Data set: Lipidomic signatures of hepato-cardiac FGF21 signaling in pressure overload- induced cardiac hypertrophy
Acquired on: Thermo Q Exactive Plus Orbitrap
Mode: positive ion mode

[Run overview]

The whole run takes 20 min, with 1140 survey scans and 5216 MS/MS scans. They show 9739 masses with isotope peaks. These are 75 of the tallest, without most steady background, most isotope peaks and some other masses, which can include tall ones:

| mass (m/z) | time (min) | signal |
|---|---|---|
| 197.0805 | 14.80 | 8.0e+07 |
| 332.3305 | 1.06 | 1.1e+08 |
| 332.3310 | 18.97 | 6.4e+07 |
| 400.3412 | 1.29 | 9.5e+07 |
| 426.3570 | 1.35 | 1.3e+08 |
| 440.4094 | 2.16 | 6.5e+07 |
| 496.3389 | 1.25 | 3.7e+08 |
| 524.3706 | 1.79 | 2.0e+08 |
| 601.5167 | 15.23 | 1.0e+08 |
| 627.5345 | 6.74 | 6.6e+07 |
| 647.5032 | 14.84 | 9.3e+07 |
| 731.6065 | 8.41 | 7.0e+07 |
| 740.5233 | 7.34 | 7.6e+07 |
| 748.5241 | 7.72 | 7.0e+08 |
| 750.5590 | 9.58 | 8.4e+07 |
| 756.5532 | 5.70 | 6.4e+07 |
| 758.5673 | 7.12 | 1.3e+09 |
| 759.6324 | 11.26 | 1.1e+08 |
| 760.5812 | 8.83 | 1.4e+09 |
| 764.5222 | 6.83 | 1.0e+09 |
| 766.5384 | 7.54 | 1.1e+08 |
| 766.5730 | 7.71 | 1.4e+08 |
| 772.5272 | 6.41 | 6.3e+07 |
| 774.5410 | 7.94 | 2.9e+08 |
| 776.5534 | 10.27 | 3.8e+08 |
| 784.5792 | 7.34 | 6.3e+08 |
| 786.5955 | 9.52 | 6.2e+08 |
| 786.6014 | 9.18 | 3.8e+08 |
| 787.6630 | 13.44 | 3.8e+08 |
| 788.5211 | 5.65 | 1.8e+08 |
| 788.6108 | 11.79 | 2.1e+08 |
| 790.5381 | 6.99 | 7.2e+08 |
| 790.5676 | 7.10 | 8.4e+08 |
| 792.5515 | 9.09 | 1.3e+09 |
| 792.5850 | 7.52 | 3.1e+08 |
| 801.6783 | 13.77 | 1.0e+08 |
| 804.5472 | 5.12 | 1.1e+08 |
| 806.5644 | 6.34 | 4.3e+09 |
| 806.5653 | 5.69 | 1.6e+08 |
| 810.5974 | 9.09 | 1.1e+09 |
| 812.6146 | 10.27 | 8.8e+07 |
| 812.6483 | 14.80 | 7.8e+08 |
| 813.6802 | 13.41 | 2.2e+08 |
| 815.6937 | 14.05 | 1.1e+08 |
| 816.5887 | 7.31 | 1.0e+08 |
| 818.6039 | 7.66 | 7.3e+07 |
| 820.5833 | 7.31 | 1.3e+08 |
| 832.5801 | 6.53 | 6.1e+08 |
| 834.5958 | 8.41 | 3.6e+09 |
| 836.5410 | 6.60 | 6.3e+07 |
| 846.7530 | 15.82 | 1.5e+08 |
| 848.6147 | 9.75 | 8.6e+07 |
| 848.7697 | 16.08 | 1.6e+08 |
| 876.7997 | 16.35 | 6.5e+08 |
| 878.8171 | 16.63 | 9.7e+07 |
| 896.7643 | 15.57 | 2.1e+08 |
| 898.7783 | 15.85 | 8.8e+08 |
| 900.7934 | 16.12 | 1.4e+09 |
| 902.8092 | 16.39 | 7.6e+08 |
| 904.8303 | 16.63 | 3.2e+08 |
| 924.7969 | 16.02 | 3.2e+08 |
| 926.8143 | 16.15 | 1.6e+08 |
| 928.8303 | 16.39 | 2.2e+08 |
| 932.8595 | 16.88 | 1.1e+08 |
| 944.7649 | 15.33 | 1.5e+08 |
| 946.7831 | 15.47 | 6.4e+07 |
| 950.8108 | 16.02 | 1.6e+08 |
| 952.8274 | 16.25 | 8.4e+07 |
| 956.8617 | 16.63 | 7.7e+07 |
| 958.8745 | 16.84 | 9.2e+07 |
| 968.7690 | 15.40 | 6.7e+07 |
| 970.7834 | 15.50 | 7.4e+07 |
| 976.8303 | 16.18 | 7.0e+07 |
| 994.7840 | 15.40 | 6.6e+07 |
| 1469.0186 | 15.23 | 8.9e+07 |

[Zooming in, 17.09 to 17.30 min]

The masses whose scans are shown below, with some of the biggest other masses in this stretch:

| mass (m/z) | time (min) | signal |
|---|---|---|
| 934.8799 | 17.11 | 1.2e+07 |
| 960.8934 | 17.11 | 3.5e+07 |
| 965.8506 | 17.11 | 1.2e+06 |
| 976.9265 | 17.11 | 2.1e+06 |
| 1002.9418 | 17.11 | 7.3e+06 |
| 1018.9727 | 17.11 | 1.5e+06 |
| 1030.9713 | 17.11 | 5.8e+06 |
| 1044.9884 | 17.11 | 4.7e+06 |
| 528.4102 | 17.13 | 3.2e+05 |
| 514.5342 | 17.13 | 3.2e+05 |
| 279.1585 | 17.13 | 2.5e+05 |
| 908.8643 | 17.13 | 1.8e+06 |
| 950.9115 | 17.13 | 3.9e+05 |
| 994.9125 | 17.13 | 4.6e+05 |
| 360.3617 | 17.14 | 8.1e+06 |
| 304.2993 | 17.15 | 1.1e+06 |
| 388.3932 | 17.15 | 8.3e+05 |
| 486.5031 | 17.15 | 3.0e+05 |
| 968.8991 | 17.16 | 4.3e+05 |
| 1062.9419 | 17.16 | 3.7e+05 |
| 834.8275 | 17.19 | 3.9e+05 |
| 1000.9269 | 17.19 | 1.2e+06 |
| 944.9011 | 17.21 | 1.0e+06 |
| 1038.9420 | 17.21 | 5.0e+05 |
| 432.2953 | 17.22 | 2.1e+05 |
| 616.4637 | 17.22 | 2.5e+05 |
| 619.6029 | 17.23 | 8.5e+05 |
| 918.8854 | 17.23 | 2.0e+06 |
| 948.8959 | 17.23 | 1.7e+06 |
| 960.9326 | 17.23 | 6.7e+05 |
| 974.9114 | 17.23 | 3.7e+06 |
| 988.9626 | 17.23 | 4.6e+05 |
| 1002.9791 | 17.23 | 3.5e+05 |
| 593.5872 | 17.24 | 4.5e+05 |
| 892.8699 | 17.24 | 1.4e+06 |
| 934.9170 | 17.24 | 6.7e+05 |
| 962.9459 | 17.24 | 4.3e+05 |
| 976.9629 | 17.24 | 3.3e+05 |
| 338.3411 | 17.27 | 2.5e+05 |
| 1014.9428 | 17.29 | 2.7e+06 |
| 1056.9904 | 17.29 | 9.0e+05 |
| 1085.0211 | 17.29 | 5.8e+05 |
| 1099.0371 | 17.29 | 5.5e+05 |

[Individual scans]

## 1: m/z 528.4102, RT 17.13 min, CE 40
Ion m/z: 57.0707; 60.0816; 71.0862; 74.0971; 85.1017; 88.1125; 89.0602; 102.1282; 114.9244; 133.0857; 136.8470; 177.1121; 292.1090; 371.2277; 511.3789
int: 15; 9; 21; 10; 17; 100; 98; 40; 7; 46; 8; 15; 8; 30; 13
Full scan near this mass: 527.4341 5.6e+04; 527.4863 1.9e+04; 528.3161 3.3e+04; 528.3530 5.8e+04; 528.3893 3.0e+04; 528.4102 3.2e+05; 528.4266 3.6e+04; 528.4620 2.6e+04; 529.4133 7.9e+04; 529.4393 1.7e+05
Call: Ion formula C26H58NO9+; adduct and structure open. Estimated probability 0.92.
Peak assignments: 371.2277 C16H35O9+; 177.1121 C8H17O4+; 133.0857 C6H13O3+; 89.0602 C4H9O2+; 85.1017 C6H13+; 71.0862 C5H11+; 57.0707 C4H9+

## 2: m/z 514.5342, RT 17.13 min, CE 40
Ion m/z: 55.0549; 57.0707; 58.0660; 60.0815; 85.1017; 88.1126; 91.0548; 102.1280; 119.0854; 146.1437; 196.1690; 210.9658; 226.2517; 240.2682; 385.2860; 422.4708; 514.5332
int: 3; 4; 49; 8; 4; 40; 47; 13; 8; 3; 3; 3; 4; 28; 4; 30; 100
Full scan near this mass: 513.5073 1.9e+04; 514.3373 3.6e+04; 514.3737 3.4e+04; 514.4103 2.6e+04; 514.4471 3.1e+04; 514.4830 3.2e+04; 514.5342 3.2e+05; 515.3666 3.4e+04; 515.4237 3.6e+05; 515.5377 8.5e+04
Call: Ion C36H68N+, likely [M]+ of C36H68N; structure open. Estimated probability 0.94. Class: Benzene and substituted derivatives.
Peak assignments: 514.5332 C36H68N+ precursor; 422.4708 C29H60N+ (loss of C7H8); 240.2682 C16H34N+; 119.0854 C9H11+; 102.1280 C6H16N+; 91.0548 C7H7+; 88.1126 C5H14N+; 85.1017 C6H13+; 60.0815 C3H10N+; 58.0660 C3H8N+; 57.0707 C4H9+; 55.0549 C4H7+

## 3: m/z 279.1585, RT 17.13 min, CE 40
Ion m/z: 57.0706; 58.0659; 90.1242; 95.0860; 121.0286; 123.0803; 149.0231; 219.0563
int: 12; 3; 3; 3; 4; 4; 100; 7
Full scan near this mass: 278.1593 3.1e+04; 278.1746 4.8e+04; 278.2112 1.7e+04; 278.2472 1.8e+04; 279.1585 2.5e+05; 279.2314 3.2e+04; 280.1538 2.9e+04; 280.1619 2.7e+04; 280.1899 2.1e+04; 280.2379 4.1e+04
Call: Likely Dibutyl phthalate, CCCCOC(=O)c1ccccc1C(=O)OCCCC or a close isomer (C16H22O4, [M+H]+). Estimated probability 0.82. Class: Benzene and substituted derivatives.
Peak assignments: 149.0231 C8H5O3+; 121.0286 C7H5O2+; 57.0706 C4H9+

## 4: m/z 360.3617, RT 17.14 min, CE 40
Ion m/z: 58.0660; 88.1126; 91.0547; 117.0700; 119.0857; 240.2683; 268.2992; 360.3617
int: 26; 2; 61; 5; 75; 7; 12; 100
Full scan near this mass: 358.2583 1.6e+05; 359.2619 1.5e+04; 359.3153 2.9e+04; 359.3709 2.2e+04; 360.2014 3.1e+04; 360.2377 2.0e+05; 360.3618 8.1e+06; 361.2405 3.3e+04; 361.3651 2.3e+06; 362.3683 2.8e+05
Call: Ion C25H46N+, likely [M]+ of C25H46N; structure open. Estimated probability 0.97. Class: Benzene and substituted derivatives.
Structure candidates for C25H46N [M]+, most likely first: (4-ethylphenyl)methyl-dimethyl-tetradecylazanium, CCCCCCCCCCCCCC[N+](C)(C)Cc1ccc(CC)cc1, p=49%; Cetalkonium, CCCCCCCCCCCCCCCC[N+](C)(C)Cc1ccccc1, p=13%; not listed, p=38%
Peak assignments: 360.3617 C25H46N+ precursor; 268.2992 C18H38N+ (loss of C7H8); 240.2683 C16H34N+; 119.0857 C9H11+; 117.0700 C9H9+; 91.0547 C7H7+; 58.0660 C3H8N+

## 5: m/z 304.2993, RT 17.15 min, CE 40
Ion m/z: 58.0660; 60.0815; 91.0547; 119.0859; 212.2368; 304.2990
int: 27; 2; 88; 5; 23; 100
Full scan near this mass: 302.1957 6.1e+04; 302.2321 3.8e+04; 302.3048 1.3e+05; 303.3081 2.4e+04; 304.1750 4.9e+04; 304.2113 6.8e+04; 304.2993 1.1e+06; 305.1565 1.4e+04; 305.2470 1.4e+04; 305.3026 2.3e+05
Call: Benzododecinium, CCCCCCCCCCCC[N+](C)(C)Cc1ccccc1 or a close isomer (C21H38N, [M]+). Estimated probability 0.97. Class: Benzene and substituted derivatives.
Peak assignments: 304.2990 C21H38N+ precursor; 212.2368 C14H30N+ (loss of C7H8); 119.0859 C9H11+; 91.0547 C7H7+; 58.0660 C3H8N+

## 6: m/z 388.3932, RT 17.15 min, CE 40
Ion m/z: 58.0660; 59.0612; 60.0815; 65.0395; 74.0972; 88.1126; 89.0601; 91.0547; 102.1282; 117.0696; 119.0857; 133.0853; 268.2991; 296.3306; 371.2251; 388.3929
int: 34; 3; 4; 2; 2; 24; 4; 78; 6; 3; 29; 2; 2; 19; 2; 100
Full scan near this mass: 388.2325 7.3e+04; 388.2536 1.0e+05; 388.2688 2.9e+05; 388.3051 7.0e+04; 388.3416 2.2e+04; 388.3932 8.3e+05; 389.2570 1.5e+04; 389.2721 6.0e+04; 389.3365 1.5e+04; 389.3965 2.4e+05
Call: Ion formula C27H50N+; adduct and structure open. Estimated probability 1.00.
Peak assignments: 388.3929 C27H50N+ precursor; 296.3306 C20H42N+ (loss of C7H8); 119.0857 C9H11+; 102.1282 C6H16N+; 91.0547 C7H7+; 88.1126 C5H14N+; 60.0815 C3H10N+; 58.0660 C3H8N+

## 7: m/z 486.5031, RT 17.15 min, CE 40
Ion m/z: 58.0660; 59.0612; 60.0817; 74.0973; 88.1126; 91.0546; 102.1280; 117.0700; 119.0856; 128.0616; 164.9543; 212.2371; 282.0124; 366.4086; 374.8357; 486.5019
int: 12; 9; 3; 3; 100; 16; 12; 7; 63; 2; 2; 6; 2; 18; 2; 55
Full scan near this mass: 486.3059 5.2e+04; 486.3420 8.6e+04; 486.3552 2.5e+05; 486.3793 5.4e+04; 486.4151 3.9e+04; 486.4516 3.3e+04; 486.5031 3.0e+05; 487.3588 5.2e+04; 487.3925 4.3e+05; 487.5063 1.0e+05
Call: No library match. Tentative formulas, best first: C34H64N+, score 0.87. Assuming C34H64N+: assigned ions: 366.4086 C25H52N+, 212.2371 C14H30N+, 119.0856 C9H11+, 117.0700 C9H9+, 102.1280 C6H16N+, 91.0546 C7H7+, 88.1126 C5H14N+, 58.0660 C3H8N+. The spectrum may be mixed.

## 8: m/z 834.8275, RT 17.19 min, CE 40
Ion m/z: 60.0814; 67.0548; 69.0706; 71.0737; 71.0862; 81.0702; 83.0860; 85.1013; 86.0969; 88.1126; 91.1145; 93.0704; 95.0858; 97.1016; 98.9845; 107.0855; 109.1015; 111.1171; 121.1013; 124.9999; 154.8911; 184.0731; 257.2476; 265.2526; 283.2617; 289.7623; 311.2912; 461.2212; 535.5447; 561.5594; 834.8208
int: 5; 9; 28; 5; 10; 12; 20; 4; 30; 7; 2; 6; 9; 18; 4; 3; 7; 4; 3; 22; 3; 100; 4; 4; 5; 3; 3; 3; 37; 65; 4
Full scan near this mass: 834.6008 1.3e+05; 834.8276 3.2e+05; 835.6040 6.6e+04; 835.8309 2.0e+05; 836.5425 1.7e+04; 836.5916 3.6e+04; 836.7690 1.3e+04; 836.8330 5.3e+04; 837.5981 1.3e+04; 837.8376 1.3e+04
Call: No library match. No formula scored well. By mass alone: 109.1015 C8H13+, 97.1016 C7H13+, 95.0858 C7H11+, 93.0704 C7H9+, 88.1126 C5H14N+, 86.0969 C5H12N+, 83.0860 C6H11+, 81.0702 C6H9+, 71.0862 C5H11+, 69.0706 C5H9+, 67.0548 C5H7+.

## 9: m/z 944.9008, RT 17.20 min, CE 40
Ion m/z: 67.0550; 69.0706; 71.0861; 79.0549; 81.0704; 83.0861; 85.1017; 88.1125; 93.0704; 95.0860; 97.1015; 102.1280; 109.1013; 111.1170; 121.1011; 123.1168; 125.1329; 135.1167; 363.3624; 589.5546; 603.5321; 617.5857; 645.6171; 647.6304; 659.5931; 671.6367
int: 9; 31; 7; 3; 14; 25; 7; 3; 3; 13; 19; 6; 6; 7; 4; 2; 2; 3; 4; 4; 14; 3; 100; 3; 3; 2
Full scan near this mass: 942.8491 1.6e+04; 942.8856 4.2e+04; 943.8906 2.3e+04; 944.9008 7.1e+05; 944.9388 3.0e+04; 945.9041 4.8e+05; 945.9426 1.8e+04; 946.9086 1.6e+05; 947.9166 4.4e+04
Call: Ion formula probably C61H118NO5+.
Peak assignments: 645.6171 C43H81O3+; 589.5546 C39H73O3+; 111.1170 C8H15+; 109.1013 C8H13+; 97.1015 C7H13+; 95.0860 C7H11+; 85.1017 C6H13+; 83.0861 C6H11+; 81.0704 C6H9+; 71.0861 C5H11+; 69.0706 C5H9+; 67.0550 C5H7+

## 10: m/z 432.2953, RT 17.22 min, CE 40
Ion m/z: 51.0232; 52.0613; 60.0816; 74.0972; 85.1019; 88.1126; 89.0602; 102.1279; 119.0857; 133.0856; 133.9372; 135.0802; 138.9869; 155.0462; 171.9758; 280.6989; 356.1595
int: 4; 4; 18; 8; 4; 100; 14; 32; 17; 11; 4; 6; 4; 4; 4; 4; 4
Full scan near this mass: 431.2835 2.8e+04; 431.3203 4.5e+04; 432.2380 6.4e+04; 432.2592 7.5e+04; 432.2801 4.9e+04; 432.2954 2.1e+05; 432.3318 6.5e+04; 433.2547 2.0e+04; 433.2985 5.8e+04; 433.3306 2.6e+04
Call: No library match. Tentative formulas, best first: C22H42NO7+, score 0.76. Assuming C22H42NO7+: assigned ions: 135.0802 C9H11O+, 133.0856 C6H13O3+, 119.0857 C9H11+, 102.1279 C6H16N+, 89.0602 C4H9O2+, 88.1126 C5H14N+, 85.1019 C6H13+, 74.0972 C4H12N+, 60.0816 C3H10N+. The spectrum may be mixed.

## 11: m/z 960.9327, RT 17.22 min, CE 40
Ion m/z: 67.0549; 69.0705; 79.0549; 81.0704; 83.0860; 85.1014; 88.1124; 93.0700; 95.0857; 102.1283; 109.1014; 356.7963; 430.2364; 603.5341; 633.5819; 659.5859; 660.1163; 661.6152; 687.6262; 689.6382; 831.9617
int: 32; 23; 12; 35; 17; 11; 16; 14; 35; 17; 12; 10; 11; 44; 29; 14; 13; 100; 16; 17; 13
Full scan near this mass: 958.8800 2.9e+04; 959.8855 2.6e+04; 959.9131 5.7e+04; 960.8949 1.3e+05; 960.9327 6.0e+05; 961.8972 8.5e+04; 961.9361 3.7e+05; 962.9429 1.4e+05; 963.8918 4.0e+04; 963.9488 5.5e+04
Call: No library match. No formula scored well. By mass alone: 109.1014 C8H13+, 102.1283 C6H16N+, 95.0857 C7H11+, 93.0700 C7H9+, 88.1124 C5H14N+, 85.1014 C6H13+, 83.0860 C6H11+, 81.0704 C6H9+, 79.0549 C6H7+, 69.0705 C5H9+, 67.0549 C5H7+.

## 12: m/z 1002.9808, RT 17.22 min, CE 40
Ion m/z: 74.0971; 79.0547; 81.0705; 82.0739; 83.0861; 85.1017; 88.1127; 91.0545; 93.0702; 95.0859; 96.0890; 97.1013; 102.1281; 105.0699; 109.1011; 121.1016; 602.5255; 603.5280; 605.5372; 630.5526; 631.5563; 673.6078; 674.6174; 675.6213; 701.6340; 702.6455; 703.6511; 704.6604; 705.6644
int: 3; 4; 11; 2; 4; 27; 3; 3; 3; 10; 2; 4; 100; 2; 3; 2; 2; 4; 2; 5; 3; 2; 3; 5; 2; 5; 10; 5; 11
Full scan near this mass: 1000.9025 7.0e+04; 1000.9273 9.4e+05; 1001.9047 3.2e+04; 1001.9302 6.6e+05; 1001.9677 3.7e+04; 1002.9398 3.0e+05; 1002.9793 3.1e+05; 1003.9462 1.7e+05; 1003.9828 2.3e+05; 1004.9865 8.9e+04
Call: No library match. No formula scored well. By mass alone: 102.1281 C6H16N+, 95.0859 C7H11+, 85.1017 C6H13+, 81.0705 C6H9+.

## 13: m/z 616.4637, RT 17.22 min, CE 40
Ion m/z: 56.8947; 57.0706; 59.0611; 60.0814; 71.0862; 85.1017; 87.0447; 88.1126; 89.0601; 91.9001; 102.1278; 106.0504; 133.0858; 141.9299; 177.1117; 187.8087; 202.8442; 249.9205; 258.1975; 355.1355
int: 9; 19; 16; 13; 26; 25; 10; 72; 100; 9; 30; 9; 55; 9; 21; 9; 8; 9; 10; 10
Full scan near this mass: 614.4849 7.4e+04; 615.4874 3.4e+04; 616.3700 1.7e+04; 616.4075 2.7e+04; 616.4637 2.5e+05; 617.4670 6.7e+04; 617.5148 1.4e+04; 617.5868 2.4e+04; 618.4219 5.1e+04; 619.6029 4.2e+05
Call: Ion formula probably C30H66NO11+. Estimated probability 0.77.
Peak assignments: 258.1975 C18H26O+•; 177.1117 C8H17O4+; 133.0858 C6H13O3+; 89.0601 C4H9O2+; 87.0447 C4H7O2+; 85.1017 C6H13+; 71.0862 C5H11+; 57.0706 C4H9+

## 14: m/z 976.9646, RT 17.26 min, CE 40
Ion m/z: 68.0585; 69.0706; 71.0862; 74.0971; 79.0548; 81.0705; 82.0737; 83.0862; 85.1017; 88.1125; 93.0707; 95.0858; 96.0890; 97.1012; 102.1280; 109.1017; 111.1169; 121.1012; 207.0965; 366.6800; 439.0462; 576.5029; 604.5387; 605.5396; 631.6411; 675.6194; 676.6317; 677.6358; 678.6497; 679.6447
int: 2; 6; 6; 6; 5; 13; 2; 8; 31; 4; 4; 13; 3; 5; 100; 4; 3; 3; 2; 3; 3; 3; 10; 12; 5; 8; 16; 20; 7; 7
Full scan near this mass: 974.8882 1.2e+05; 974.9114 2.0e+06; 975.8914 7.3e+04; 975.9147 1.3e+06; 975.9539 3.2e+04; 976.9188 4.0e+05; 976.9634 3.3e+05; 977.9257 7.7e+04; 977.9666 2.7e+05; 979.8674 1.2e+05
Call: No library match. No formula scored well. By mass alone: 102.1280 C6H16N+, 95.0858 C7H11+, 85.1017 C6H13+, 83.0862 C6H11+, 81.0705 C6H9+, 79.0548 C6H7+, 74.0971 C4H12N+, 71.0862 C5H11+, 69.0706 C5H9+. The spectrum may be mixed.

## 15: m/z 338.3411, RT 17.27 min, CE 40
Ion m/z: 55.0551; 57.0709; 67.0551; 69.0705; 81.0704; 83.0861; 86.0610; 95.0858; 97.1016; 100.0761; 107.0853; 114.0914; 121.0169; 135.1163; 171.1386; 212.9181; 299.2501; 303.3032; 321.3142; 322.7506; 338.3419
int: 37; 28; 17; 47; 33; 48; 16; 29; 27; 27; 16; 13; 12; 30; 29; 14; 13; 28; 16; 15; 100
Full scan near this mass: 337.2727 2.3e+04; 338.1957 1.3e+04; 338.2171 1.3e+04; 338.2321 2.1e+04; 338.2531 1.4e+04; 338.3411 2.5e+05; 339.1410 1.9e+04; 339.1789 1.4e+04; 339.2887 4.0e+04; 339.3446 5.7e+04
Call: [M+H]+ of FA 22:1 amide, C22H43NO. Estimated probability 0.91.
Peak assignments: 338.3419 C22H44NO+ precursor; 135.1163 C10H15+; 114.0914 C6H12NO+; 107.0853 C8H11+; 100.0761 C5H10NO+; 97.1016 C7H13+; 95.0858 C7H11+; 86.0610 C4H8NO+; 83.0861 C6H11+; 81.0704 C6H9+; 69.0705 C5H9+; 67.0551 C5H7+; 57.0709 C4H9+; 55.0551 C4H7+

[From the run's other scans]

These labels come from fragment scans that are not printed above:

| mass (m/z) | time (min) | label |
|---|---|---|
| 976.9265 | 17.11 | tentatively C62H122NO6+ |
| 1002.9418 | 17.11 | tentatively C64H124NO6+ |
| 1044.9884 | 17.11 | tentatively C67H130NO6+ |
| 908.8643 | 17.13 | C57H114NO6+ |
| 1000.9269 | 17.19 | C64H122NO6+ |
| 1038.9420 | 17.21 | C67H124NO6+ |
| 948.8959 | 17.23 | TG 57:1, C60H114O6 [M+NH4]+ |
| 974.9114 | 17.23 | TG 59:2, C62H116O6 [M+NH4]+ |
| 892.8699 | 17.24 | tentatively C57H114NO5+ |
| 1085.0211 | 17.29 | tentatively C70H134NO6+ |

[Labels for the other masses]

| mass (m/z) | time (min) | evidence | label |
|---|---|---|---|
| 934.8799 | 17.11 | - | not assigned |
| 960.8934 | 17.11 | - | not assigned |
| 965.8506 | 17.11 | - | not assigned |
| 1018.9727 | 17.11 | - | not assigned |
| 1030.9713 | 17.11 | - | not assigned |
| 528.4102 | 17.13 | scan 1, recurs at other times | C26H58NO9+ (perhaps background, or a peak's tail) |
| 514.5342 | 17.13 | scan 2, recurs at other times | probably C36H68N [M]+ (perhaps background, or a peak's tail) |
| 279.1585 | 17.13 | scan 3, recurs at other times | likely Dibutyl phthalate or an isomer, C16H22O4 [M+H]+, usually a lab contaminant (perhaps background, or a peak's tail) |
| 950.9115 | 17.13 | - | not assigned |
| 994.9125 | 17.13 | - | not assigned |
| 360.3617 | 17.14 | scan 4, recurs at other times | probably C25H46N [M]+ (perhaps background, or a peak's tail) |
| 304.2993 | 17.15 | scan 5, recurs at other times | Benzododecinium or an isomer, C21H38N [M]+, usually a lab contaminant (perhaps background, or a peak's tail) |
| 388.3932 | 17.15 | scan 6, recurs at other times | C27H50N+ (perhaps background, or a peak's tail) |
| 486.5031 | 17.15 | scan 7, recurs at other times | not assigned (perhaps background, or a peak's tail) |
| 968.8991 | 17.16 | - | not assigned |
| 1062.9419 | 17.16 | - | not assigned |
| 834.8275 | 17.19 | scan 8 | not assigned |
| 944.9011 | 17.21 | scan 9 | tentatively C61H118NO5+ |
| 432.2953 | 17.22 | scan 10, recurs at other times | not assigned (perhaps background, or a peak's tail) |
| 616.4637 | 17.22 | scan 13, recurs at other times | tentatively C30H66NO11+ (perhaps background, or a peak's tail) |
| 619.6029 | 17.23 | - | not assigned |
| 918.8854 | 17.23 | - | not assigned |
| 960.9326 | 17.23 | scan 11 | not assigned |
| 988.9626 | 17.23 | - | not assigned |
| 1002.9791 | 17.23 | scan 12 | not assigned |
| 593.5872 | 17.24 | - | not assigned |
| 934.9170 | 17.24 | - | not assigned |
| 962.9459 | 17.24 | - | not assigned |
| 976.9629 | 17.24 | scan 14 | not assigned |
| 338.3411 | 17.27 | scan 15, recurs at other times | FA 22:1 amide, C22H43NO [M+H]+, usually a lab contaminant (perhaps background, or a peak's tail) |
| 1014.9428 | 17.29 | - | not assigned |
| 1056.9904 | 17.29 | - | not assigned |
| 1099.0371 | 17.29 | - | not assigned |